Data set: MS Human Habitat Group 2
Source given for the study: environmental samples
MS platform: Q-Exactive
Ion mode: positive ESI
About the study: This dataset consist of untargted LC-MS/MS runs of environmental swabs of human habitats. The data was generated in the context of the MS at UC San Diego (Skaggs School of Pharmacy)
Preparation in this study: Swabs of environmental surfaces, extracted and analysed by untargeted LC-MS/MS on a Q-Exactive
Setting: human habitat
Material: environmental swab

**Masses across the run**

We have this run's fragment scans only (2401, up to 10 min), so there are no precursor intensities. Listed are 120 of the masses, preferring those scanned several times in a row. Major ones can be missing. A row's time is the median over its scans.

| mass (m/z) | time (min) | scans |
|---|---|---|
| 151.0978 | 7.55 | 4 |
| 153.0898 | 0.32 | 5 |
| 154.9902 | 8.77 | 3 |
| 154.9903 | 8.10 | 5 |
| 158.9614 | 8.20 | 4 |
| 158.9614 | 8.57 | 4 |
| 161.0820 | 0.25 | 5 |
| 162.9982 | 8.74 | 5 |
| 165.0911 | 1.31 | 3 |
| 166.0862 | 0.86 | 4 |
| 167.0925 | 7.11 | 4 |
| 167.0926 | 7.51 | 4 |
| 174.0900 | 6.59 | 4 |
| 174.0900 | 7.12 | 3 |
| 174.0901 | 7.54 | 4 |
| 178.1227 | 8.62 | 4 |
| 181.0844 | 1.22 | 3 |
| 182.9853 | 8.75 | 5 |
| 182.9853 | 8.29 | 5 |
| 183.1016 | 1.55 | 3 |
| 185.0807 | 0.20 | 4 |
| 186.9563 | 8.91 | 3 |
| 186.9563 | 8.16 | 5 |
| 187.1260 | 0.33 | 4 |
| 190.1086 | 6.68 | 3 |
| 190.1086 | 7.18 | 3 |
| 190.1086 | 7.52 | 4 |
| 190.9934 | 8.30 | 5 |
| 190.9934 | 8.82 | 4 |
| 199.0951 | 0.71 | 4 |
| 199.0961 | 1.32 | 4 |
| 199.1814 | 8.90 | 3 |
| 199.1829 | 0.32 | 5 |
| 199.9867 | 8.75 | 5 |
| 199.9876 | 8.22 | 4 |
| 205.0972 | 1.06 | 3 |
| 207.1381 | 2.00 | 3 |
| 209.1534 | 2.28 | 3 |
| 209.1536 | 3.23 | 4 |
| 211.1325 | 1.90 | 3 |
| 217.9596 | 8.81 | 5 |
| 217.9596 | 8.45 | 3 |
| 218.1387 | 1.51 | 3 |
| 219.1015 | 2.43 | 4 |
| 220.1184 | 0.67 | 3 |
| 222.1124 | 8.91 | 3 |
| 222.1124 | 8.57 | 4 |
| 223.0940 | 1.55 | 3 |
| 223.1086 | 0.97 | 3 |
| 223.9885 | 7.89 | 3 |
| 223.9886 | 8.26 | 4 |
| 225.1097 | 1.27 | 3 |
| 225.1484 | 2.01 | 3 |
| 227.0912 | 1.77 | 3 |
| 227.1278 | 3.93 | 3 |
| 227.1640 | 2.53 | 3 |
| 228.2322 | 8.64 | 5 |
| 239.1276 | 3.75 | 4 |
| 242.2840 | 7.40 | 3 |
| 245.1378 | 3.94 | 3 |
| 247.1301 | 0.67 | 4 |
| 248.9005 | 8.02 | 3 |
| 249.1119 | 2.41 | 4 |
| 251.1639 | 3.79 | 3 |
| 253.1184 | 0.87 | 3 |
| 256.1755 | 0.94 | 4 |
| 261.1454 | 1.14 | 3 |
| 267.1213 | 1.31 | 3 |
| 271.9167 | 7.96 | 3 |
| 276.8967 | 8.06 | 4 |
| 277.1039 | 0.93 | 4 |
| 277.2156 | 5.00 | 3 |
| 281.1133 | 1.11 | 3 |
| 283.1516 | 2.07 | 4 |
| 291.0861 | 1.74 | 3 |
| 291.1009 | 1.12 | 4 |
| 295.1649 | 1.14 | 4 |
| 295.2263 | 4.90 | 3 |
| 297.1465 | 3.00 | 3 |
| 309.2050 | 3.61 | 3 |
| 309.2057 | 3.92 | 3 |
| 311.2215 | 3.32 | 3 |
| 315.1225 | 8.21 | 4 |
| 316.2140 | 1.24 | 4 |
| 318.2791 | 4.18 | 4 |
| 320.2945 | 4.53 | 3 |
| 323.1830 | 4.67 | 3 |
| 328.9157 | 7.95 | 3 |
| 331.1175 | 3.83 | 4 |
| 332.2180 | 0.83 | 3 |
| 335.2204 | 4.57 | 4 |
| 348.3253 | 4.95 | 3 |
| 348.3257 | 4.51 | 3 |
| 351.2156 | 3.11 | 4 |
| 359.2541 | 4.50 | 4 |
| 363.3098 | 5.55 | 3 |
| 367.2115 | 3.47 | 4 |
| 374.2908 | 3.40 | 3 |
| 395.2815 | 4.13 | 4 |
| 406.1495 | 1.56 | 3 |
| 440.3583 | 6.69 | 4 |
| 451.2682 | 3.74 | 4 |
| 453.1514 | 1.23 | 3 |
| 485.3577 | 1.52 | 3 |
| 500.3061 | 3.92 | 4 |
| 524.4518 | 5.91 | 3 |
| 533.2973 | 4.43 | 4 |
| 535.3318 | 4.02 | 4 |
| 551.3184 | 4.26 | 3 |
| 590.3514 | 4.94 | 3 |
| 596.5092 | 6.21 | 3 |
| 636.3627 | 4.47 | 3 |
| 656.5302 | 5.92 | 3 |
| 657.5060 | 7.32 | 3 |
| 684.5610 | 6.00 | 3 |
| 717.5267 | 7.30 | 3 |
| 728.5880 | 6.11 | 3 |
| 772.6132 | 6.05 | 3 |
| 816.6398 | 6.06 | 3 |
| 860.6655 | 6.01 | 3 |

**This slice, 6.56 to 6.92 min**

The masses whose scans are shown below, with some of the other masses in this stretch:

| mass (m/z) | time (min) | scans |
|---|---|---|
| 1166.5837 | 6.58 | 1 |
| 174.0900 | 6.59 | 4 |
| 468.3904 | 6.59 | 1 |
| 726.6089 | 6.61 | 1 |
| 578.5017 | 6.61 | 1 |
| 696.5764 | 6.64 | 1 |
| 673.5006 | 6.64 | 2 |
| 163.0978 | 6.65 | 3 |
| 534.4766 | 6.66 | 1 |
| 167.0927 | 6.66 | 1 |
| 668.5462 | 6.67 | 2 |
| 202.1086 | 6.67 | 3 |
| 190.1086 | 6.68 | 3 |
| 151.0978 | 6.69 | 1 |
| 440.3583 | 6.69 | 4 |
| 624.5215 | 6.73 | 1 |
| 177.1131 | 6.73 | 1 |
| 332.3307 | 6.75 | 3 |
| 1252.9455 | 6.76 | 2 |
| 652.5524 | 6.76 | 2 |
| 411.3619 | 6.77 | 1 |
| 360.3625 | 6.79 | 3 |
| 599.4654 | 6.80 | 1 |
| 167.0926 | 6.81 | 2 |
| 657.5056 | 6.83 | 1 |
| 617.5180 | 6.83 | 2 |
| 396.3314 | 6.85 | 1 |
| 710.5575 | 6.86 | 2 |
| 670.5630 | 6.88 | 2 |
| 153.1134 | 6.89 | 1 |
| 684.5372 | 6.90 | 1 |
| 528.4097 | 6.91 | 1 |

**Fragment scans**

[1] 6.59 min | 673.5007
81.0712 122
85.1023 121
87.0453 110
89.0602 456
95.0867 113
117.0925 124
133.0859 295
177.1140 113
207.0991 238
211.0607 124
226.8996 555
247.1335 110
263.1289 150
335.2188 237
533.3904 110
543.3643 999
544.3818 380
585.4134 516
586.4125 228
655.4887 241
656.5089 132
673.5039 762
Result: Ion formula probably C39H70NaO7+.
Assigned peaks:
  m/z 673.5039 C39H70NaO7+ (precursor)
  m/z 655.4887 C39H68NaO6+ (loss of H2O)
  m/z 585.4134 C34H58NaO6+ (loss of C5H12O)
  m/z 543.3643 C31H52NaO6+
  m/z 335.2188 C18H32NaO4+
  m/z 263.1289 C15H19O4+
  m/z 247.1335 C15H19O3+
  m/z 211.0607 C10H11O5+
  m/z 207.0991 C10H16NaO3+

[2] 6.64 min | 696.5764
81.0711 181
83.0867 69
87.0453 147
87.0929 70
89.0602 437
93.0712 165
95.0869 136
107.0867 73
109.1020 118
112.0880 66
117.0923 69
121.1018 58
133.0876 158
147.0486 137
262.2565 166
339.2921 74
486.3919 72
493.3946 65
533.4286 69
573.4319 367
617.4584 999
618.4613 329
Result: Ion formula probably C41H78NO7+. Much of the strong signal is not assigned to this ion.

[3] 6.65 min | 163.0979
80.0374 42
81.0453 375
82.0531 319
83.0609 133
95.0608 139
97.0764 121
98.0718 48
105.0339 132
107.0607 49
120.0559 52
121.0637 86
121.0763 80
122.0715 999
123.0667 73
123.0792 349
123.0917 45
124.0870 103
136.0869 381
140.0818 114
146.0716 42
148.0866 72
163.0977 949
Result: The ion is C8H11N4+.
Assigned peaks:
  m/z 163.0977 C8H11N4+ (precursor)
  m/z 146.0716 C8H8N3+ (loss of NH3)
  m/z 136.0869 C7H10N3+ (loss of HCN)
  m/z 124.0870 C6H10N3+ (loss of C2HN)
  m/z 123.0917 C7H11N2+ (loss of CN2)
  m/z 123.0792 C6H9N3+•
  m/z 123.0667 C5H7N4+ (loss of C3H4)
  m/z 122.0715 C6H8N3+ (loss of C2H3N)
  m/z 121.0763 C7H9N2+ (loss of CH2N2)
  m/z 120.0559 C6H6N3+ (loss of C2H5N)
  m/z 107.0607 C6H7N2+ (loss of C2H4N2)
  m/z 98.0718 C4H8N3+ (loss of C4H3N)
  m/z 97.0764 C5H9N2+ (loss of C3H2N2)
  m/z 95.0608 C5H7N2+ (loss of C3H4N2)
  m/z 83.0609 C4H7N2+ (loss of C4H4N2)
  m/z 81.0453 C4H5N2+ (loss of C4H6N2)

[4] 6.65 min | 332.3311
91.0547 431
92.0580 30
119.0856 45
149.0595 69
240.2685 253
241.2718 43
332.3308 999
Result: The ion is C23H42N+.
Assigned peaks:
  m/z 332.3308 C23H42N+ (precursor)
  m/z 240.2685 C16H34N+ (loss of C7H8)
  m/z 119.0856 C9H11+
  m/z 91.0547 C7H7+

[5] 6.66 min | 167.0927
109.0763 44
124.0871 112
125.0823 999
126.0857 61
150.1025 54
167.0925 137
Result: C7H11N4O+; most likely C7H10N4O as [M+H]+. No structure assigned. Likely class: Organonitrogen compounds.
Assigned peaks:
  m/z 167.0925 C7H11N4O+ (precursor)
  m/z 125.0823 C5H9N4+ (loss of C2H2O)
  m/z 124.0871 C6H10N3+ (loss of HNCO)
  m/z 109.0763 C6H9N2+ (loss of CH2N2O)
Ranked candidates for C7H10N4O [M+H]+:
  CC(=O)Nc1nc(C)nc(C)n1 (in silico) (0.06)
  CC(=O)Nc1nnc(C)c(C)n1 (in silico) (0.05)
  N-[6-(methylamino)pyrimidin-4-yl]acetamide, CNc1cc(NC(C)=O)ncn1 (0.04)
  something else (0.85)

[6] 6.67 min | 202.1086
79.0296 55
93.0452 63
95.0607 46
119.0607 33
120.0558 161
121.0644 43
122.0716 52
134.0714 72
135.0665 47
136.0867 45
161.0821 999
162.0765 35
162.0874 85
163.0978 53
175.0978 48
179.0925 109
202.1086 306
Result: The ion is C10H12N5+.
Assigned peaks:
  m/z 202.1086 C10H12N5+ (precursor)
  m/z 175.0978 C9H11N4+ (loss of HCN)
  m/z 163.0978 C8H11N4+ (loss of C2HN)
  m/z 161.0821 C8H9N4+ (loss of C2H3N)
  m/z 136.0867 C7H10N3+ (loss of C3H2N2)
  m/z 135.0665 C6H7N4+ (loss of C4H5N)
  m/z 134.0714 C7H8N3+ (loss of C3H4N2)
  m/z 122.0716 C6H8N3+ (loss of C4H4N2)
  m/z 120.0558 C6H6N3+ (loss of C4H6N2)
  m/z 95.0607 C5H7N2+
  m/z 93.0452 C5H5N2+
  m/z 79.0296 C4H3N2+

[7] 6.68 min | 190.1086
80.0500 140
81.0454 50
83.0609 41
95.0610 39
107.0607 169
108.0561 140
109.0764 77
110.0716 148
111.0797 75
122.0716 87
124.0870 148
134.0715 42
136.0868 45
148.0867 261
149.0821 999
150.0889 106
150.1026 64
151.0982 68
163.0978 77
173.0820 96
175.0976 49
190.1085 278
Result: The ion is C9H12N5+.
Assigned peaks:
  m/z 190.1085 C9H12N5+ (precursor)
  m/z 173.0820 C9H9N4+ (loss of NH3)
  m/z 163.0978 C8H11N4+ (loss of HCN)
  m/z 151.0982 C7H11N4+ (loss of C2HN)
  m/z 150.1026 C8H12N3+ (loss of CN2)
  m/z 149.0821 C7H9N4+ (loss of C2H3N)
  m/z 148.0867 C8H10N3+ (loss of CH2N2)
  m/z 136.0868 C7H10N3+ (loss of C2H2N2)
  m/z 134.0715 C7H8N3+ (loss of C2H4N2)
  m/z 124.0870 C6H10N3+ (loss of C3H2N2)
  m/z 122.0716 C6H8N3+ (loss of C3H4N2)
  m/z 110.0716 C5H8N3+ (loss of C4H4N2)
  m/z 109.0764 C6H9N2+ (loss of C3H3N3)
  m/z 108.0561 C5H6N3+ (loss of C4H6N2)
  m/z 107.0607 C6H7N2+ (loss of C3H5N3)
  m/z 83.0609 C4H7N2+
  m/z 81.0454 C4H5N2+
  m/z 80.0500 C5H6N+

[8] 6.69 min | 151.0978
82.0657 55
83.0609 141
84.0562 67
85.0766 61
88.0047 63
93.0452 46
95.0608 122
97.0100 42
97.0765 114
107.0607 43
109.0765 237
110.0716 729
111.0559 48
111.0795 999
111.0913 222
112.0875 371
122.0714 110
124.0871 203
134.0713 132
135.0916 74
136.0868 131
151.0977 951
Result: The ion is C7H11N4+.
Assigned peaks:
  m/z 151.0977 C7H11N4+ (precursor)
  m/z 134.0713 C7H8N3+ (loss of NH3)
  m/z 124.0871 C6H10N3+ (loss of HCN)
  m/z 122.0714 C6H8N3+ (loss of CH3N)
  m/z 112.0875 C5H10N3+ (loss of C2HN)
  m/z 111.0913 C6H11N2+ (loss of CN2)
  m/z 110.0716 C5H8N3+ (loss of C2H3N)
  m/z 109.0765 C6H9N2+ (loss of CH2N2)
  m/z 107.0607 C6H7N2+ (loss of CH4N2)
  m/z 97.0765 C5H9N2+ (loss of C2H2N2)
  m/z 95.0608 C5H7N2+ (loss of C2H4N2)
  m/z 93.0452 C5H5N2+ (loss of C2H6N2)
  m/z 85.0766 C4H9N2+ (loss of C3H2N2)
  m/z 84.0562 C3H6N3+ (loss of C4H5N)
  m/z 83.0609 C4H7N2+ (loss of C3H4N2)
  m/z 82.0657 C5H8N+ (loss of C2H3N3)

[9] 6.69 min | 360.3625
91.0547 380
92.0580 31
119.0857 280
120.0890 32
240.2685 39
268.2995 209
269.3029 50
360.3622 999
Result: The ion is C25H46N+.
Assigned peaks:
  m/z 360.3622 C25H46N+ (precursor)
  m/z 268.2995 C18H38N+ (loss of C7H8)
  m/z 240.2685 C16H34N+
  m/z 119.0857 C9H11+
  m/z 91.0547 C7H7+

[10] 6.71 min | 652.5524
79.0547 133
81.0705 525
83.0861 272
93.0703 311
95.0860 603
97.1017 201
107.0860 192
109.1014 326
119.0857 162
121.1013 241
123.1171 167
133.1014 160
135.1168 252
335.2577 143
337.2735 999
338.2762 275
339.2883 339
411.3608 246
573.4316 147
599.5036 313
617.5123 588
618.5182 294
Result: Ion formula probably C39H74NO6+.
Assigned peaks:
  m/z 617.5123 C39H69O5+ (loss of H2O + NH3)
  m/z 599.5036 C39H67O4+ (loss of 2 H2O + NH3)
  m/z 339.2883 C21H39O3+
  m/z 337.2735 C21H37O3+
  m/z 335.2577 C21H35O3+
  m/z 135.1168 C10H15+
  m/z 133.1014 C10H13+
  m/z 123.1171 C9H15+
  m/z 121.1013 C9H13+
  m/z 119.0857 C9H11+
  m/z 109.1014 C8H13+
  m/z 107.0860 C8H11+
  m/z 97.1017 C7H13+
  m/z 95.0860 C7H11+
  m/z 93.0703 C7H9+
  m/z 83.0861 C6H11+
  m/z 81.0705 C6H9+
  m/z 79.0547 C6H7+

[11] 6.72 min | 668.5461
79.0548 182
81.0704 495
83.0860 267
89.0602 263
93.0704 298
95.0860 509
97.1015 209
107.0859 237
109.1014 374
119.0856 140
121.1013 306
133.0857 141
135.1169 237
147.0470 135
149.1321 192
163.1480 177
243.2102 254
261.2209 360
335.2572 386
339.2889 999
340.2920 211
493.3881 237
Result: Ion formula probably C39H74NO7+.
Assigned peaks:
  m/z 493.3881 C30H53O5+
  m/z 339.2889 C21H39O3+
  m/z 335.2572 C21H35O3+
  m/z 261.2209 C18H29O+
  m/z 243.2102 C18H27+
  m/z 163.1480 C12H19+
  m/z 149.1321 C11H17+
  m/z 135.1169 C10H15+
  m/z 121.1013 C9H13+
  m/z 119.0856 C9H11+
  m/z 109.1014 C8H13+
  m/z 107.0859 C8H11+
  m/z 97.1015 C7H13+
  m/z 95.0860 C7H11+
  m/z 93.0704 C7H9+
  m/z 83.0860 C6H11+
  m/z 81.0704 C6H9+
  m/z 79.0548 C6H7+

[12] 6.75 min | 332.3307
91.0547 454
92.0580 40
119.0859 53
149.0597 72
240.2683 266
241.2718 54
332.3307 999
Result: The ion is C23H42N+.
Assigned peaks:
  m/z 332.3307 C23H42N+ (precursor)
  m/z 240.2683 C16H34N+ (loss of C7H8)
  m/z 119.0859 C9H11+
  m/z 91.0547 C7H7+

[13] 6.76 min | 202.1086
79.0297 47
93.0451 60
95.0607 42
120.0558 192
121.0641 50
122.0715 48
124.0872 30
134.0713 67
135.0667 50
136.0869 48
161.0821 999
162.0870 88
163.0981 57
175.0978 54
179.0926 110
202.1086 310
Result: The ion is C10H12N5+.
Assigned peaks:
  m/z 202.1086 C10H12N5+ (precursor)
  m/z 175.0978 C9H11N4+ (loss of HCN)
  m/z 163.0981 C8H11N4+ (loss of C2HN)
  m/z 161.0821 C8H9N4+ (loss of C2H3N)
  m/z 136.0869 C7H10N3+ (loss of C3H2N2)
  m/z 135.0667 C6H7N4+ (loss of C4H5N)
  m/z 134.0713 C7H8N3+ (loss of C3H4N2)
  m/z 122.0715 C6H8N3+ (loss of C4H4N2)
  m/z 120.0558 C6H6N3+ (loss of C4H6N2)
  m/z 95.0607 C5H7N2+
  m/z 93.0451 C5H5N2+
  m/z 79.0297 C4H3N2+

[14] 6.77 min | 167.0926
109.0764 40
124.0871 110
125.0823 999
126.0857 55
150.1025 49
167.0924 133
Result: The ion is C7H11N4O+. Likely class: Organonitrogen compounds.
Assigned peaks:
  m/z 167.0924 C7H11N4O+ (precursor)
  m/z 125.0823 C5H9N4+ (loss of C2H2O)
  m/z 124.0871 C6H10N3+ (loss of HNCO)
  m/z 109.0764 C6H9N2+ (loss of CH2N2O)

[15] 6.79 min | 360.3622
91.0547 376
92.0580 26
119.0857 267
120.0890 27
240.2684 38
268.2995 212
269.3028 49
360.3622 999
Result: The ion is C25H46N+. Likely class: Benzene and substituted derivatives.
Assigned peaks:
  m/z 360.3622 C25H46N+ (precursor)
  m/z 268.2995 C18H38N+ (loss of C7H8)
  m/z 240.2684 C16H34N+
  m/z 119.0857 C9H11+
  m/z 91.0547 C7H7+

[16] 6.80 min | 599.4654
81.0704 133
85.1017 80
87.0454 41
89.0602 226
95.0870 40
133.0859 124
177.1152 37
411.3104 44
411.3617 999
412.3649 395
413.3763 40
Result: C38H63O5+; most likely C38H62O5 as [M+H]+. No structure assigned.
Assigned peaks:
  m/z 413.3763 C29H49O+
  m/z 411.3617 C29H47O+
  m/z 411.3104 C24H43O5+
  m/z 85.1017 C6H13+
  m/z 81.0704 C6H9+
Ranked candidates for C38H62O5 [M+H]+:
  CCC(CCC(C)C1CCC2C3C(=O)C=C4CC(OC(=O)CCCCCCCC(=O)O)CCC4(C)C3CCC12C)C(C)C (in silico) (0.13)
  CCCCCCCCCCCCC=CC12C(=O)OC3(C)OC4(C)OC(=O)C(=CC1CCCCCCCCCCCC)C4C32 (0.06)
  something else (0.81)

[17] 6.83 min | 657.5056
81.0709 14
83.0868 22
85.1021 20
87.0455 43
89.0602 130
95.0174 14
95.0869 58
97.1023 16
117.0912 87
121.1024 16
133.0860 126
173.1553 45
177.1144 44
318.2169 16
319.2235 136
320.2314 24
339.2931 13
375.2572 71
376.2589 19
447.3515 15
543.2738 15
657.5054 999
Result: Ion formula probably C39H70NaO6+.
Assigned peaks:
  m/z 657.5054 C39H70NaO6+ (precursor)
  m/z 319.2235 C18H32NaO3+
  m/z 117.0912 C6H13O2+
  m/z 85.1021 C6H13+
  m/z 81.0709 C6H9+

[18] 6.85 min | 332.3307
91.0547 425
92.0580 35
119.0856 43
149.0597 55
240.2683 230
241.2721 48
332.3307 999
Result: The ion is C23H42N+.
Assigned peaks:
  m/z 332.3307 C23H42N+ (precursor)
  m/z 240.2683 C16H34N+ (loss of C7H8)
  m/z 119.0856 C9H11+
  m/z 91.0547 C7H7+

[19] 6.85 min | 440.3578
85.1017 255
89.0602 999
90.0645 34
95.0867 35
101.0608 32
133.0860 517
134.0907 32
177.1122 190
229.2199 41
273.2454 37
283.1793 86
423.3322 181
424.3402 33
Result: Tentatively CCCCCCCCCCOCCOCCOCCOCCOCCOCCO or a related isomer (C22H46O7, [M+NH4]+).
Assigned peaks:
  m/z 423.3322 C22H47O7+ (loss of NH3)
  m/z 177.1122 C8H17O4+
  m/z 133.0860 C6H13O3+
  m/z 89.0602 C4H9O2+
  m/z 85.1017 C6H13+
Ranked candidates for C22H46O7 [M+NH4]+:
  CCCCCCCCCCOCCOCCOCCOCCOCCOCCO (0.32)
  CC(C)CCCCCCCOCCOCCOCCOCCOCCOCCO (0.06)
  something else (0.62)

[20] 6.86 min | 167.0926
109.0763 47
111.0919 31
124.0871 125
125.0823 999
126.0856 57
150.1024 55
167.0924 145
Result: C7H11N4O+; most likely C7H10N4O as [M+H]+. No structure assigned.
Assigned peaks:
  m/z 167.0924 C7H11N4O+ (precursor)
  m/z 125.0823 C5H9N4+ (loss of C2H2O)
  m/z 124.0871 C6H10N3+ (loss of HNCO)
  m/z 109.0763 C6H9N2+ (loss of CH2N2O)
Ranked candidates for C7H10N4O [M+H]+:
  CC(=O)Nc1nc(C)nc(C)n1 (in silico) (0.06)
  CC(=O)Nc1nnc(C)c(C)n1 (in silico) (0.05)
  N-[6-(methylamino)pyrimidin-4-yl]acetamide, CNc1cc(NC(C)=O)ncn1 (0.04)
  something else (0.85)

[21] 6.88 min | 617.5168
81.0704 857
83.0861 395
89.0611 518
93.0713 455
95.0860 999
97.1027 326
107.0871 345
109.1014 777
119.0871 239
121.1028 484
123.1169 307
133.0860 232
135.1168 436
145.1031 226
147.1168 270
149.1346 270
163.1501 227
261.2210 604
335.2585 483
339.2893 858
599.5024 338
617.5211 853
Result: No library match. Formula: undetermined. Low-mass fragments fit 147.1168 C11H15+, 135.1168 C10H15+, 133.0860 C6H13O3+, 123.1169 C9H15+, 109.1014 C8H13+, 95.0860 C7H11+, 83.0861 C6H11+, 81.0704 C6H9+.

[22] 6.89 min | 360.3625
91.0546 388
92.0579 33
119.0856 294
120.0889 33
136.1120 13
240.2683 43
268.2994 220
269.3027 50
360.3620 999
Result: The ion is C25H46N+.
Assigned peaks:
  m/z 360.3620 C25H46N+ (precursor)
  m/z 268.2994 C18H38N+ (loss of C7H8)
  m/z 240.2683 C16H34N+
  m/z 119.0856 C9H11+
  m/z 91.0546 C7H7+

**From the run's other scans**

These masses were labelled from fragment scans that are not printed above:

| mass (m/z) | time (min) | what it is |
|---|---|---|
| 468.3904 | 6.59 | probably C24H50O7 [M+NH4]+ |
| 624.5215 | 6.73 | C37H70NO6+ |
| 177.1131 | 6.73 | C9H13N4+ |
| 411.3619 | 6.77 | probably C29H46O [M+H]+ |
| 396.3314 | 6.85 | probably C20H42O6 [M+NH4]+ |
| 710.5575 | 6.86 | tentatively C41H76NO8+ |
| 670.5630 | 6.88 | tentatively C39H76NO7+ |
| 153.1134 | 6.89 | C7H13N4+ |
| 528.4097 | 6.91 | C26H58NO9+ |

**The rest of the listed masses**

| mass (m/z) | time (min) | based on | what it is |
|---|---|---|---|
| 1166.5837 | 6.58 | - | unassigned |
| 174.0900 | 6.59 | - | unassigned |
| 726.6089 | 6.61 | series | likely an ethoxylated polymer, in a series 44.026 Da apart in neutral mass |
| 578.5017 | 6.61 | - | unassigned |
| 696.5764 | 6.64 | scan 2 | tentatively C41H78NO7+ (the spectrum may be mixed) |
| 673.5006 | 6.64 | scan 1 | tentatively C39H70NaO7+ |
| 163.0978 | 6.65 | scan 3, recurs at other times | C8H11N4+ (perhaps background, or a peak's tail) |
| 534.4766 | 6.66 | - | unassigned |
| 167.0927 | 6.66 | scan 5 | probably C7H10N4O [M+H]+ |
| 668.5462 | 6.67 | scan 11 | tentatively C39H74NO7+ |
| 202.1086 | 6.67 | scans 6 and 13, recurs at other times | C10H12N5+ (perhaps background, or a peak's tail) |
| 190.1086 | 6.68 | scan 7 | C9H12N5+ |
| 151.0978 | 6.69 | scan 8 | C7H11N4+ |
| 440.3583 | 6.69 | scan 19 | tentatively CCCCCCCCCCOCCOCCOCCOCCOCCOCCO or an isomer, C22H46O7 [M+NH4]+, usually a lab contaminant |
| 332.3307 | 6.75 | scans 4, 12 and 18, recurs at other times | C23H42N+ (perhaps background, or a peak's tail) |
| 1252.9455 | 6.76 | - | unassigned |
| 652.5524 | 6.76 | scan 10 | tentatively C39H74NO6+ |
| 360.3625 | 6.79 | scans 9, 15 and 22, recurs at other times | C25H46N+ (perhaps background, or a peak's tail) |
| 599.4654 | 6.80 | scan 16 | probably C38H62O5 [M+H]+ |
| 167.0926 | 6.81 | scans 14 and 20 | probably C7H10N4O [M+H]+ |
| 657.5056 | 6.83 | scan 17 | tentatively C39H70NaO6+ |
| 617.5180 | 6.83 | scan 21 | unassigned |
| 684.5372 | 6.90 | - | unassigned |